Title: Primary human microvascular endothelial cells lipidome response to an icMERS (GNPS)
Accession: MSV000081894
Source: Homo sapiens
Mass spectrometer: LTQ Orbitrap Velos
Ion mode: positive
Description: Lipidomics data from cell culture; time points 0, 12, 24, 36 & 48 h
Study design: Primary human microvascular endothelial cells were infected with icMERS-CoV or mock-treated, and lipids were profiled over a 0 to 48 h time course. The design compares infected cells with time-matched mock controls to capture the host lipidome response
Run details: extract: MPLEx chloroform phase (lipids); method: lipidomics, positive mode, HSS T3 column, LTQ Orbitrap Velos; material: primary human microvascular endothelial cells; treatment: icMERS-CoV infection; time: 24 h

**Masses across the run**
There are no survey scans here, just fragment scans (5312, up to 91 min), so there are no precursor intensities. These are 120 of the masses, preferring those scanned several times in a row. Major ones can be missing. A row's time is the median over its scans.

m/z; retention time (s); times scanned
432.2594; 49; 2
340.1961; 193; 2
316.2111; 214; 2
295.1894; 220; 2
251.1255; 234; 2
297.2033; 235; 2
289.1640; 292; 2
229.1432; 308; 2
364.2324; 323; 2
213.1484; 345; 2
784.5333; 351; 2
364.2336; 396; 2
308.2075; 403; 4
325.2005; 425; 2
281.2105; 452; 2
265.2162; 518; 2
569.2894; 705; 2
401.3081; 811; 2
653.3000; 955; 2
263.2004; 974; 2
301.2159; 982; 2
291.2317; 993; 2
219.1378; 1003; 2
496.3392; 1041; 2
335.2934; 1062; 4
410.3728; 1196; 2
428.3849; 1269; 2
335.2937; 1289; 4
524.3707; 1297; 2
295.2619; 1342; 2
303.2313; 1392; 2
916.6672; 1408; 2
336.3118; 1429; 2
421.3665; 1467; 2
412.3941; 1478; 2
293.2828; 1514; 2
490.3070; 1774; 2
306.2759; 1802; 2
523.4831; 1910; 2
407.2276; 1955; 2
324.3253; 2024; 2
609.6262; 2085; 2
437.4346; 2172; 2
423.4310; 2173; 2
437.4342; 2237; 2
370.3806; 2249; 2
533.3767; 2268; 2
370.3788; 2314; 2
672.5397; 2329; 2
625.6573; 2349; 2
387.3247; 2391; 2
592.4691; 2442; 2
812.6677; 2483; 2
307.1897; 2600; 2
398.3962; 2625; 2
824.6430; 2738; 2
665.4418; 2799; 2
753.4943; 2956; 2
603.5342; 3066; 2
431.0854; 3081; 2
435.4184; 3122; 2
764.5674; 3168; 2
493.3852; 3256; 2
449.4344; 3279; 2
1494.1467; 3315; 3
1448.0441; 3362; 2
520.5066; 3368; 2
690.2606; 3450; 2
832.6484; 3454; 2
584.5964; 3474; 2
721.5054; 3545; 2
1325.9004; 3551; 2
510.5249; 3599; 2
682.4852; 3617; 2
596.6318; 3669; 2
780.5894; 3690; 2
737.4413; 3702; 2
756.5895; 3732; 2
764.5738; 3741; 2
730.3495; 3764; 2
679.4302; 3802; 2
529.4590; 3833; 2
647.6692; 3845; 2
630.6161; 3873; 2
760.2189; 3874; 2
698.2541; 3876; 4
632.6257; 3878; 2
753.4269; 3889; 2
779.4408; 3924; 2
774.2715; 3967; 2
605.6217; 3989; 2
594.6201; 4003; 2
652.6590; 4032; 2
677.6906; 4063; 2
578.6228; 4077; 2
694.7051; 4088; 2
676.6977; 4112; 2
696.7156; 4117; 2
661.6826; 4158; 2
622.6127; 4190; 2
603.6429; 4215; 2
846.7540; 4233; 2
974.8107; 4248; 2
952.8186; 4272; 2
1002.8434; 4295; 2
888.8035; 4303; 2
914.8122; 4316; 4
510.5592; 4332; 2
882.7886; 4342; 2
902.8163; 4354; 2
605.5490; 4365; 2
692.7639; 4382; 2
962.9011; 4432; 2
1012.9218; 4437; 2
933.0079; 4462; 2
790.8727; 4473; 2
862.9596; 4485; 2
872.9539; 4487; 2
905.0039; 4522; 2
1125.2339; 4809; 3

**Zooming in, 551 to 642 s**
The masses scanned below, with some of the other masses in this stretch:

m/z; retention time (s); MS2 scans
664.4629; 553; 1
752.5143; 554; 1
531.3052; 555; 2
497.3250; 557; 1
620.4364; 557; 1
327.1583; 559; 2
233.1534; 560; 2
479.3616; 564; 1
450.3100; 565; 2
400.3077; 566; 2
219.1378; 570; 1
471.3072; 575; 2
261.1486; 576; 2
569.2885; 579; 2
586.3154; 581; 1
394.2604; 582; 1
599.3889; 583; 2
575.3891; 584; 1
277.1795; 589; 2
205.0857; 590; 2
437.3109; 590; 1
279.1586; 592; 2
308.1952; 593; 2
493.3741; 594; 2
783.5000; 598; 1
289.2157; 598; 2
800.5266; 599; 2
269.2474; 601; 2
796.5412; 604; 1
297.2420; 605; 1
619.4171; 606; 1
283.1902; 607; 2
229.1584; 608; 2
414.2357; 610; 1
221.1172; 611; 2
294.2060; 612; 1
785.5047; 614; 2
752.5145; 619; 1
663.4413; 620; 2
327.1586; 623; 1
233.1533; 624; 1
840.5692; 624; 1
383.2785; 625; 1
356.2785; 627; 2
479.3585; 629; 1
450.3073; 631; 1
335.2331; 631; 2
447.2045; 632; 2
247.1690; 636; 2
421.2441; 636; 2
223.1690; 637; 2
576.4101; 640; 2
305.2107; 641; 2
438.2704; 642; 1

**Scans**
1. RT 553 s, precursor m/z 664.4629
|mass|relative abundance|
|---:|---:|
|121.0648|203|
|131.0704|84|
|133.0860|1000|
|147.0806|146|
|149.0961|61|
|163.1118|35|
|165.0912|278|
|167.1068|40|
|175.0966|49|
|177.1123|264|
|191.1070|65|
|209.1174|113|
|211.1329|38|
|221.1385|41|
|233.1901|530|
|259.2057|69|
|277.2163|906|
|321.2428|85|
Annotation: Ion C34H66NO11+, likely [M+NH4]+ of C34H62O11; structure open. (p = 0.97).
Assigned peaks: 121.0648: C8H9O+; 131.0704: C6H11O3+; 133.0860: C6H13O3+; 147.0806: C10H11O+; 149.0961: C10H13O+; 165.0912: C10H13O2+; 167.1068: C10H15O2+; 175.0966: C8H15O4+; 177.1123: C8H17O4+; 191.1070: C12H15O2+; 209.1174: C12H17O3+; 221.1385: C10H21O5+; 233.1901: C16H25O+; 259.2057: C18H27O+; 277.2163: C18H29O2+; 321.2428: C20H33O3+
Chance of each structure for C34H62O11 [M+NH4]+: Oxtoxynol-10, CC(C)(C)CC(C)(C)c1ccc(OCCOCCOCCOCCOCCOCCOCCOCCOCCOCCO)cc1: 0.47; CCCCCCCCc1ccc(OCCOCCOCCOCCOCCOCCOCCOCCOCCOCCO)cc1: 0.09; CCCCCC(C)(C)c1ccc(OCCOCCOCCOCCOCCOCCOCCOCCOCCOCCO)cc1: 0.03; not listed: 0.41

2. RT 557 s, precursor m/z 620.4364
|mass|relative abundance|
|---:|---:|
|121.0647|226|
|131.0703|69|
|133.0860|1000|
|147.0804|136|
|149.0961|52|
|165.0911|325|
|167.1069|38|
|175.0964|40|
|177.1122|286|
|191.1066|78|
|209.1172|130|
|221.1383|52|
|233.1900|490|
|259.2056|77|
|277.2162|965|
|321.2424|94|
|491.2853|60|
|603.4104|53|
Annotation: Ion C32H62NO10+, likely [M+NH4]+ of C32H58O10; structure open. (p = 1.00). Likely class: Benzene and substituted derivatives.
Assigned peaks: 121.0647: C8H9O+; 131.0703: C6H11O3+; 133.0860: C6H13O3+; 147.0804: C10H11O+; 149.0961: C10H13O+; 165.0911: C10H13O2+; 175.0964: C8H15O4+; 177.1122: C8H17O4+; 191.1066: C12H15O2+; 209.1172: C12H17O3+; 221.1383: C10H21O5+; 233.1900: C16H25O+; 259.2056: C18H27O+; 277.2162: C18H29O2+; 321.2424: C20H33O3+; 491.2853: C24H43O10+; 603.4104: C32H59O10+ (loss of NH3)
Chance of each structure for C32H58O10 [M+NH4]+: Igepal CA, CC(C)(C)CC(C)(C)c1ccc(OCCOCCOCCOCCOCCOCCOCCOCCOCCO)cc1: 0.44; CCCCCCCCc1ccc(OCCOCCOCCOCCOCCOCCOCCOCCOCCO)cc1: 0.14; not listed: 0.42

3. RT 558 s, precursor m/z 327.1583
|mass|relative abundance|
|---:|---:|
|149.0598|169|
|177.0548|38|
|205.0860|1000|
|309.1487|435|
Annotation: Ion C20H23O4+, likely [M+H]+ of C20H22O4; structure open. (p = 1.00). Likely class: Organooxygen compounds.
Assigned peaks: 149.0598: C9H9O2+; 205.0860: C12H13O3+; 309.1487: C20H21O3+ (loss of H2O)
Chance of each structure for C20H22O4 [M+H]+: CCOc1ccc(C(=O)CCC(=O)c2ccc(OCC)cc2)cc1 (in silico): 0.21; not listed: 0.79

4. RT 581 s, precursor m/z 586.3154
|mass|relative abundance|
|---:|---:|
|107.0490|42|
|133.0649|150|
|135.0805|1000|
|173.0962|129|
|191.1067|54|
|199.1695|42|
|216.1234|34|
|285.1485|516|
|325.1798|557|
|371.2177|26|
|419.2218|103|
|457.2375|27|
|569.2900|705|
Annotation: Composition C36H44NO6+; not identified further. (p = 0.98). Likely class: Benzene and substituted derivatives.
Assigned peaks: 107.0490: C7H7O+; 133.0649: C9H9O+; 135.0805: C9H11O+; 173.0962: C12H13O+; 191.1067: C12H15O2+; 199.1695: C12H23O2+; 285.1485: C18H21O3+; 325.1798: C21H25O3+; 419.2218: C27H31O4+; 569.2900: C36H41O6+ (loss of NH3)

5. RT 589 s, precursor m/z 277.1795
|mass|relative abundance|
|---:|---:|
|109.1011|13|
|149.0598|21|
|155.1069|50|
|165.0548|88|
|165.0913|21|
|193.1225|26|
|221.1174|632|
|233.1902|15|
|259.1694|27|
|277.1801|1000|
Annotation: Composition C17H25O3+; not identified further. (p = 1.00).
Assigned peaks: 155.1069: C9H15O2+; 165.0548: C9H9O3+; 193.1225: C12H17O2+ (loss of C5H8O); 221.1174: C13H17O3+ (loss of C4H8); 259.1694: C17H23O2+ (loss of H2O); 277.1801: C17H25O3+ precursor

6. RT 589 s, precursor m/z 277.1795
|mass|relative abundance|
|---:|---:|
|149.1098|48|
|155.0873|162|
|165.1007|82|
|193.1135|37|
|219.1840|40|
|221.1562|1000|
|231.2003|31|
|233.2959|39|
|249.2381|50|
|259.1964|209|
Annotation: Composition C17H25O3+; not identified further. This scan alone may not settle the call. Much of the strong signal is not assigned to this ion.

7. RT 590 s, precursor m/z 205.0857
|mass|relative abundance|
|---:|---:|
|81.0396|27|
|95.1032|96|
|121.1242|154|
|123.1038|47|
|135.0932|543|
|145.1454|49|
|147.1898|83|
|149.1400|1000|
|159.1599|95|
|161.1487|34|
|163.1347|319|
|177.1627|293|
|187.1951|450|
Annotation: Tentative composition C12H13O3+. This scan alone may not settle the call. Much of the strong signal is not assigned to this ion.

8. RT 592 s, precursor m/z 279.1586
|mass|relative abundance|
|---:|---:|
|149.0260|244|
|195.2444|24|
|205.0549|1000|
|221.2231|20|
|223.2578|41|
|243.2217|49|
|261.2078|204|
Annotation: Composition C16H23O4+; not identified further. This scan alone may not settle the call. Much of the strong signal is not assigned to this ion.

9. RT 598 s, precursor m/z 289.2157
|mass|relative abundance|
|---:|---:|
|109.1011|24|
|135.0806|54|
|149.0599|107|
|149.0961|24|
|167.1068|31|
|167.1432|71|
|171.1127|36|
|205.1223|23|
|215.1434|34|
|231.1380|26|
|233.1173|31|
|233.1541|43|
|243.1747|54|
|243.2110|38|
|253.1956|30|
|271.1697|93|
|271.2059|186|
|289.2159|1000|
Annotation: Composition C19H29O2+; not identified further. (p = 0.99).
Assigned peaks: 109.1011: C8H13+; 135.0806: C9H11O+; 149.0599: C9H9O2+; 149.0961: C10H13O+; 167.1068: C10H15O2+; 167.1432: C11H19O+; 205.1223: C13H17O2+ (loss of C6H12); 215.1434: C15H19O+ (loss of C4H10O); 231.1380: C15H19O2+ (loss of C4H10); 233.1541: C15H21O2+ (loss of C4H8); 243.1747: C17H23O+ (loss of C2H6O); 243.2110: C18H27+ (loss of CH2O2); 253.1956: C19H25+ (loss of 2 H2O); 271.2059: C19H27O+ (loss of H2O); 289.2159: C19H29O2+ precursor

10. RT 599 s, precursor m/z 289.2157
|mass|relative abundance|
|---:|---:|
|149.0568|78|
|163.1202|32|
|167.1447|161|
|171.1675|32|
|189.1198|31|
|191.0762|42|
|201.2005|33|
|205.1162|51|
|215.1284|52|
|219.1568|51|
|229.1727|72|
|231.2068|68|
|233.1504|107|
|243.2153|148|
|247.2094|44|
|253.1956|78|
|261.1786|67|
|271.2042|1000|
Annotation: Ion C19H29O2+, likely [M+H]+ of C19H28O2; structure open.

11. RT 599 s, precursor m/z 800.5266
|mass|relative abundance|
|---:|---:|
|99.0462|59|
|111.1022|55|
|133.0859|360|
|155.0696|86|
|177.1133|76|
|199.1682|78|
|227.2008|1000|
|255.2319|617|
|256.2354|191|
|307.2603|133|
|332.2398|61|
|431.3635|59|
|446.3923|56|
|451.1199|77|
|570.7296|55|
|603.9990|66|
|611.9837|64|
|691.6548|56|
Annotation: Ion C42H70N7O8+, likely [2M+NH4]+ of C21H33N3O4; structure open. Another ion of the same compound would help confirm this. (p = 0.81).
Assigned peaks: 155.0696: C8H11O3+; 227.2008: C14H27O2+; 255.2319: C16H31O2+; 332.2398: C13H30N7O3+; 431.3635: C27H47N2O2+

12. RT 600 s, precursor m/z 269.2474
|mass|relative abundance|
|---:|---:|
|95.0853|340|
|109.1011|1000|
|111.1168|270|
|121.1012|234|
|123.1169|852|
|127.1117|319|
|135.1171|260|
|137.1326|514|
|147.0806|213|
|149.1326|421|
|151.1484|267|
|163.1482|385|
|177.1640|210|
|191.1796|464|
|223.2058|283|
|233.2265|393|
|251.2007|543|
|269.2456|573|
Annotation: Ion C17H33O2+, likely [M+H]+ of C17H32O2; structure open. (p = 0.85).
Assigned peaks: 95.0853: C7H11+; 109.1011: C8H13+; 111.1168: C8H15+; 121.1012: C9H13+; 123.1169: C9H15+; 127.1117: C8H15O+; 135.1171: C10H15+; 137.1326: C10H17+; 151.1484: C11H19+; 191.1796: C14H23+; 223.2058: C15H27O+ (loss of C2H6O); 233.2265: C17H29+ (loss of 2 H2O); 269.2456: C17H33O2+ precursor

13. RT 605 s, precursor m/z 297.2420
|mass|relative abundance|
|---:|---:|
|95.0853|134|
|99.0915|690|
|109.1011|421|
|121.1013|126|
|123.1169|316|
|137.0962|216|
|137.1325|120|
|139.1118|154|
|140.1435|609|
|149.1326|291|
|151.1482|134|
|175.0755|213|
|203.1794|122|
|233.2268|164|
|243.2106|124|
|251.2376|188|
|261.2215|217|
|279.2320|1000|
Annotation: Composition C18H33O3+; not identified further. (p = 0.99).
Assigned peaks: 95.0853: C7H11+; 109.1011: C8H13+; 121.1013: C9H13+; 123.1169: C9H15+; 137.0962: C9H13O+; 137.1325: C10H17+; 139.1118: C9H15O+; 149.1326: C11H17+; 151.1482: C11H19+; 203.1794: C15H23+; 233.2268: C17H29+ (loss of CH2O2 + H2O); 243.2106: C18H27+ (loss of 3 H2O); 251.2376: C17H31O+ (loss of CH2O2); 261.2215: C18H29O+ (loss of 2 H2O); 279.2320: C18H31O2+ (loss of H2O)

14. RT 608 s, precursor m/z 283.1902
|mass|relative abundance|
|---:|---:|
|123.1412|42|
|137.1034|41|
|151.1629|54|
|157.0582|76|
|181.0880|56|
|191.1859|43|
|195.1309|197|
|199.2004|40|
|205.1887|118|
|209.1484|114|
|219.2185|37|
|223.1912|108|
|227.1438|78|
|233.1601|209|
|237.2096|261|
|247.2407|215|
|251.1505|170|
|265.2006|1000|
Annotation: Tentative composition C16H27O4+. This scan alone may not settle the call. Much of the strong signal is not assigned to this ion.

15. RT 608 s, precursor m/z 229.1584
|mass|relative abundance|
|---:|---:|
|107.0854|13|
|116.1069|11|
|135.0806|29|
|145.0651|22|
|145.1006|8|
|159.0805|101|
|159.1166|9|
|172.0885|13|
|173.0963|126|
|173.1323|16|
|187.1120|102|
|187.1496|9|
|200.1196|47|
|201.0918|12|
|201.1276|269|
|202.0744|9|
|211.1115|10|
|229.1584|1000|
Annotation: Composition C16H21O+; not identified further. (p = 0.99).
Assigned peaks: 107.0854: C8H11+; 135.0806: C9H11O+ (loss of C7H10); 145.0651: C10H9O+ (loss of C6H12); 159.0805: C11H11O+ (loss of C5H10); 173.0963: C12H13O+ (loss of C4H8); 173.1323: C13H17+ (loss of C3H4O); 187.1120: C13H15O+ (loss of C3H6); 200.1196: C14H16O+•; 201.1276: C14H17O+ (loss of C2H4); 229.1584: C16H21O+ precursor

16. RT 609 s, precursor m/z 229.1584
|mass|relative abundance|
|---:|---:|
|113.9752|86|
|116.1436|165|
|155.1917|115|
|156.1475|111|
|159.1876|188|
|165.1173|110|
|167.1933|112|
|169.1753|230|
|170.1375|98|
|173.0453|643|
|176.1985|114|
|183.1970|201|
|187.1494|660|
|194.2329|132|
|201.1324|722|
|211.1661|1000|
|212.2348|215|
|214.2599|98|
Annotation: Composition C16H21O+; not identified further. This scan alone may not settle the call. Much of the strong signal is not assigned to this ion.

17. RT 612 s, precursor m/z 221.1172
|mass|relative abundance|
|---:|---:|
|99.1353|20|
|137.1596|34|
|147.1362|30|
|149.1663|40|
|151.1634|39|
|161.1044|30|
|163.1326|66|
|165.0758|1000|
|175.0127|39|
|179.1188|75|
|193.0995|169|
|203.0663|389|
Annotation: Composition C13H17O3+; not identified further. This scan alone may not settle the call. Much of the strong signal is not assigned to this ion.

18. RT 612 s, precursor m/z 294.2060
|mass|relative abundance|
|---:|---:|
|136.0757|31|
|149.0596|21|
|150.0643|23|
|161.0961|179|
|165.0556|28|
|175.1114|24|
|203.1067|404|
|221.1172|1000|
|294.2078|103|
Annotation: Ion C17H28NO3+, likely [M+NH4]+ of C17H24O3; structure open. (p = 0.81). Likely class: Benzene and substituted derivatives.
Assigned peaks: 161.0961: C11H13O+; 221.1172: C13H17O3+ (loss of C4H11N); 294.2078: C17H28NO3+ precursor

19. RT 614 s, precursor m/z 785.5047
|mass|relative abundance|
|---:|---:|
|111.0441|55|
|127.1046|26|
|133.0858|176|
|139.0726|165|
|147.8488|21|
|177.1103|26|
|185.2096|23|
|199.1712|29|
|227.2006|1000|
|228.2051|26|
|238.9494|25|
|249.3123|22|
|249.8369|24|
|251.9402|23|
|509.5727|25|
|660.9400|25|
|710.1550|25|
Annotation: Fragments with one fitting formula: 133.0858 C6H13O3+, 111.0441 C6H7O2+. Possible markers: 133.0858 (polyethylene glycol unit). Formula: undetermined. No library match.

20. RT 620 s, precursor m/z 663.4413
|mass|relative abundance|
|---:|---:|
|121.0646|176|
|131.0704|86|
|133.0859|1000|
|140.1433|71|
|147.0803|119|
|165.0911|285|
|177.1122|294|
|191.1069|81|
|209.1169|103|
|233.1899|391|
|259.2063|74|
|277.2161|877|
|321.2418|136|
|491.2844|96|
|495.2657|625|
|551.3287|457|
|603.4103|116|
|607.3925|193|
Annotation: Fragments with one fitting formula: 140.1433 C9H18N+, 133.0859 C6H13O3+, 131.0704 C6H11O3+, 121.0646 C8H9O+. Possible markers: 133.0859 (polyethylene glycol unit). Formula: undetermined. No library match.

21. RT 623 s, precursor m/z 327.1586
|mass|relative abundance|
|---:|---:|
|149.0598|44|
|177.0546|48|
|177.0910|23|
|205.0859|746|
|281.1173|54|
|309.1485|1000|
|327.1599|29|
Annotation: Ion C20H23O4+, likely [M+H]+ of C20H22O4; structure open. (p = 1.00). Likely class: Organooxygen compounds.
Assigned peaks: 149.0598: C9H9O2+; 177.0546: C10H9O3+; 205.0859: C12H13O3+; 281.1173: C18H17O3+ (loss of C2H6O); 309.1485: C20H21O3+ (loss of H2O); 327.1599: C20H23O4+ precursor
Chance of each structure for C20H22O4 [M+H]+: CCOc1ccc(C(=O)CCC(=O)c2ccc(OCC)cc2)cc1 (in silico): 0.21; not listed: 0.79

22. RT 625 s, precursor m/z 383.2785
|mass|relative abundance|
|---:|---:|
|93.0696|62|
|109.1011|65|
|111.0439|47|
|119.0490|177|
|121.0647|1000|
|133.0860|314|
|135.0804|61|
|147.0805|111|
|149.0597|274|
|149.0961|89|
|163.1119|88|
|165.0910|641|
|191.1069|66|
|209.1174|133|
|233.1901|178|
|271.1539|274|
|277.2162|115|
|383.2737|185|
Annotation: Composition C22H39O5+; not identified further. (p = 1.00). Likely class: Benzene and substituted derivatives.
Assigned peaks: 93.0696: C7H9+; 109.1011: C8H13+; 111.0439: C6H7O2+; 119.0490: C8H7O+; 121.0647: C8H9O+; 135.0804: C9H11O+; 147.0805: C10H11O+; 149.0597: C9H9O2+; 149.0961: C10H13O+; 163.1119: C11H15O+; 165.0910: C10H13O2+; 191.1069: C12H15O2+; 209.1174: C12H17O3+; 233.1901: C16H25O+; 271.1539: C14H23O5+; 277.2162: C18H29O2+

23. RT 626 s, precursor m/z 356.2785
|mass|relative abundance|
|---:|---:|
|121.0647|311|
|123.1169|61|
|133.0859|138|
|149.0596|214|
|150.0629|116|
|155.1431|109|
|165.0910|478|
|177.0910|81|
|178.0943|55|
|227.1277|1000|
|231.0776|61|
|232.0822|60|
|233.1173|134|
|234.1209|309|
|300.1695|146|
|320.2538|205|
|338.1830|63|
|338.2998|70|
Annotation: Ion C20H38NO4+, likely [M+NH4]+ of C20H34O4; structure open. (p = 0.82).
Assigned peaks: 121.0647: C8H9O+; 123.1169: C9H15+; 149.0596: C9H9O2+; 155.1431: C10H19O+; 165.0910: C10H13O2+; 177.0910: C11H13O2+; 227.1277: C12H19O4+
Chance of each structure for C20H34O4 [M+NH4]+: CC(C)(C)CC(C)(C)c1ccc(OCCOCCOCCO)cc1: 0.32; 2-[2-(2-octoxyethoxy)ethoxy]ethoxybenzene, CCCCCCCCOCCOCCOCCOc1ccccc1: 0.05; not listed: 0.63

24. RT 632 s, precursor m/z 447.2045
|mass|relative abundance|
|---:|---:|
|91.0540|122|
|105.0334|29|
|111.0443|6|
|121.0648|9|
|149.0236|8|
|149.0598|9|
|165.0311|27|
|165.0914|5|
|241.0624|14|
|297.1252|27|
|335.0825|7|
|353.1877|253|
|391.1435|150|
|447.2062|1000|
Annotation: Mass differences fit C4H8 to 391.1435. Fragments with one fitting formula: 91.0540 C7H7+. Possible markers: 91.0540 (benzyl or tropylium). Formula: undetermined. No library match.

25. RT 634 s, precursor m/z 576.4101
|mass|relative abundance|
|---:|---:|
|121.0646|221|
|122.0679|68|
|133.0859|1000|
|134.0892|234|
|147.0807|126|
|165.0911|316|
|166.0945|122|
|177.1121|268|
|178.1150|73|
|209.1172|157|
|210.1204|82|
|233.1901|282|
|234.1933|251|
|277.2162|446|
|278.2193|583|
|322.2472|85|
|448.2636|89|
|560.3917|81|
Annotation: Tentatively Anapoe-X-114, CC(C)(C)CC(C)(C)c1ccc(OCCOCCOCCOCCOCCOCCOCCOCCO)cc1 or a related isomer (C30H54O9, [M+NH4]+). (p = 0.52).
Assigned peaks: 121.0646: C8H9O+; 133.0859: C6H13O3+; 147.0807: C10H11O+; 165.0911: C10H13O2+; 177.1121: C8H17O4+; 209.1172: C12H17O3+; 233.1901: C16H25O+; 277.2162: C18H29O2+
Chance of each structure for C30H54O9 [M+NH4]+: Anapoe-X-114, CC(C)(C)CC(C)(C)c1ccc(OCCOCCOCCOCCOCCOCCOCCOCCO)cc1: 0.47; CCCCCCCCc1ccc(OCCOCCOCCOCCOCCOCCOCCOCCO)cc1: 0.08; not listed: 0.45

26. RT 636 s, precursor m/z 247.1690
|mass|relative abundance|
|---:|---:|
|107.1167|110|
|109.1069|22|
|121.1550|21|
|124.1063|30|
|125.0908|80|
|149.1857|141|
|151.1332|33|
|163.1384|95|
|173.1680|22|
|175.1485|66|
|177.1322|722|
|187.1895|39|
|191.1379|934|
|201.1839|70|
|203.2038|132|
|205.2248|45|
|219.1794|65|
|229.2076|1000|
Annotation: Composition C16H23O2+; not identified further. This scan alone may not settle the call. Much of the strong signal is not assigned to this ion.

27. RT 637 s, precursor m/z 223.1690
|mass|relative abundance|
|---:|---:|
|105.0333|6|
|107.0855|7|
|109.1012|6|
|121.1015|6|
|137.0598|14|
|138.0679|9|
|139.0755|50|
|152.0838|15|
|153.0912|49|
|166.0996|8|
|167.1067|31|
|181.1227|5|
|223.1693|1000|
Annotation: Composition C14H23O2+; not identified further. (p = 1.00).
Assigned peaks: 105.0333: C7H5O+; 107.0855: C8H11+; 109.1012: C8H13+; 121.1015: C9H13+; 137.0598: C8H9O2+ (loss of C6H14); 138.0679: C8H10O2+•; 139.0755: C8H11O2+ (loss of C6H12); 152.0838: C9H12O2+•; 153.0912: C9H13O2+ (loss of C5H10); 166.0996: C10H14O2+•; 167.1067: C10H15O2+ (loss of C4H8); 181.1227: C11H17O2+ (loss of C3H6); 223.1693: C14H23O2+ precursor

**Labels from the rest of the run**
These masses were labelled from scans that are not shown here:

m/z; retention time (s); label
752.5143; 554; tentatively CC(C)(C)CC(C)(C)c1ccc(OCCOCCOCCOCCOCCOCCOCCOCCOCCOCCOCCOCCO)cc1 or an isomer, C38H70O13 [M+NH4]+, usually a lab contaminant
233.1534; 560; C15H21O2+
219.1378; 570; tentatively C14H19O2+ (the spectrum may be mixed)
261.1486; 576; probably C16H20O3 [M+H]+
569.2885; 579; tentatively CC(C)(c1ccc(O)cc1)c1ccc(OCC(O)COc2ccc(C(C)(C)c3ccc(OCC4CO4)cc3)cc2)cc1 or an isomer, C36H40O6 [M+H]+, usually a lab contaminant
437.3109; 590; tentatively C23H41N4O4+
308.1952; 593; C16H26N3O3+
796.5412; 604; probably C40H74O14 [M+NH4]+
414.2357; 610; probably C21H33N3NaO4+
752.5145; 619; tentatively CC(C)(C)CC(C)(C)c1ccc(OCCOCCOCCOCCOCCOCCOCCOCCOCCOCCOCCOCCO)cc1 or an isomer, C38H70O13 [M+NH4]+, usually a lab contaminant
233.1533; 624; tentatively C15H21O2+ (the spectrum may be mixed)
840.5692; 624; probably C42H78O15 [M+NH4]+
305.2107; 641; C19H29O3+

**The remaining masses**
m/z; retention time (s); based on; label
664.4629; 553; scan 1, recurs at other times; probably C34H62O11 [M+NH4]+ (perhaps background, or a peak's tail)
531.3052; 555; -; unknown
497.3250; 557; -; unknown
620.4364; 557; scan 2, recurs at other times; probably C32H58O10 [M+NH4]+ (perhaps background, or a peak's tail)
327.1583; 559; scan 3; probably C20H22O4 [M+H]+
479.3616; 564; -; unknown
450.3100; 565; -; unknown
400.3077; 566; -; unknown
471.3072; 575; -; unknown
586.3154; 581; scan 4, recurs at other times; C36H44NO6+ (perhaps background, or a peak's tail)
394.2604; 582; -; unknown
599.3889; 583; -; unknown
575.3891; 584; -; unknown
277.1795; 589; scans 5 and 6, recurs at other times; C17H25O3+ (perhaps background, or a peak's tail)
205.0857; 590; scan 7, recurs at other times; tentatively C12H13O3+ (the spectrum may be mixed) (perhaps background, or a peak's tail)
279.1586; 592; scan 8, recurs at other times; probably C16H23O4+ (the spectrum may be mixed) (perhaps background, or a peak's tail)
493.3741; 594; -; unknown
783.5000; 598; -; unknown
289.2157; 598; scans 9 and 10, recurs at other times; probably C19H28O2 [M+H]+ (perhaps background, or a peak's tail)
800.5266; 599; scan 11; probably C21H33N3O4 [2M+NH4]+
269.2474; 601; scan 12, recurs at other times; probably C17H32O2 [M+H]+ (perhaps background, or a peak's tail)
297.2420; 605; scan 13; C18H33O3+
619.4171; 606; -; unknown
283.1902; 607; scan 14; tentatively C16H27O4+ (the spectrum may be mixed)
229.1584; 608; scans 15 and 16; C16H21O+
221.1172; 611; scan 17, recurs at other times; probably C13H17O3+ (the spectrum may be mixed) (perhaps background, or a peak's tail)
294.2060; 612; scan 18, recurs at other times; probably C17H24O3 [M+NH4]+ (perhaps background, or a peak's tail)
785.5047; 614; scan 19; unknown
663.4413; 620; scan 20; unknown
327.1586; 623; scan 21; probably C20H22O4 [M+H]+
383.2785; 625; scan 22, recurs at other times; C22H39O5+ (perhaps background, or a peak's tail)
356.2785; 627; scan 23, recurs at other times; probably C20H34O4 [M+NH4]+ (perhaps background, or a peak's tail)
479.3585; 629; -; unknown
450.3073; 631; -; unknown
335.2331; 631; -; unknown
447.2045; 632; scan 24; unknown
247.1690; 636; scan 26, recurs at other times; probably C16H23O2+ (the spectrum may be mixed) (perhaps background, or a peak's tail)
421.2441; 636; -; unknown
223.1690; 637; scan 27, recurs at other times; C14H23O2+ (perhaps background, or a peak's tail)
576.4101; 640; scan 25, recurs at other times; tentatively Anapoe-X-114 or an isomer, C30H54O9 [M+NH4]+, usually a lab contaminant (perhaps background, or a peak's tail)
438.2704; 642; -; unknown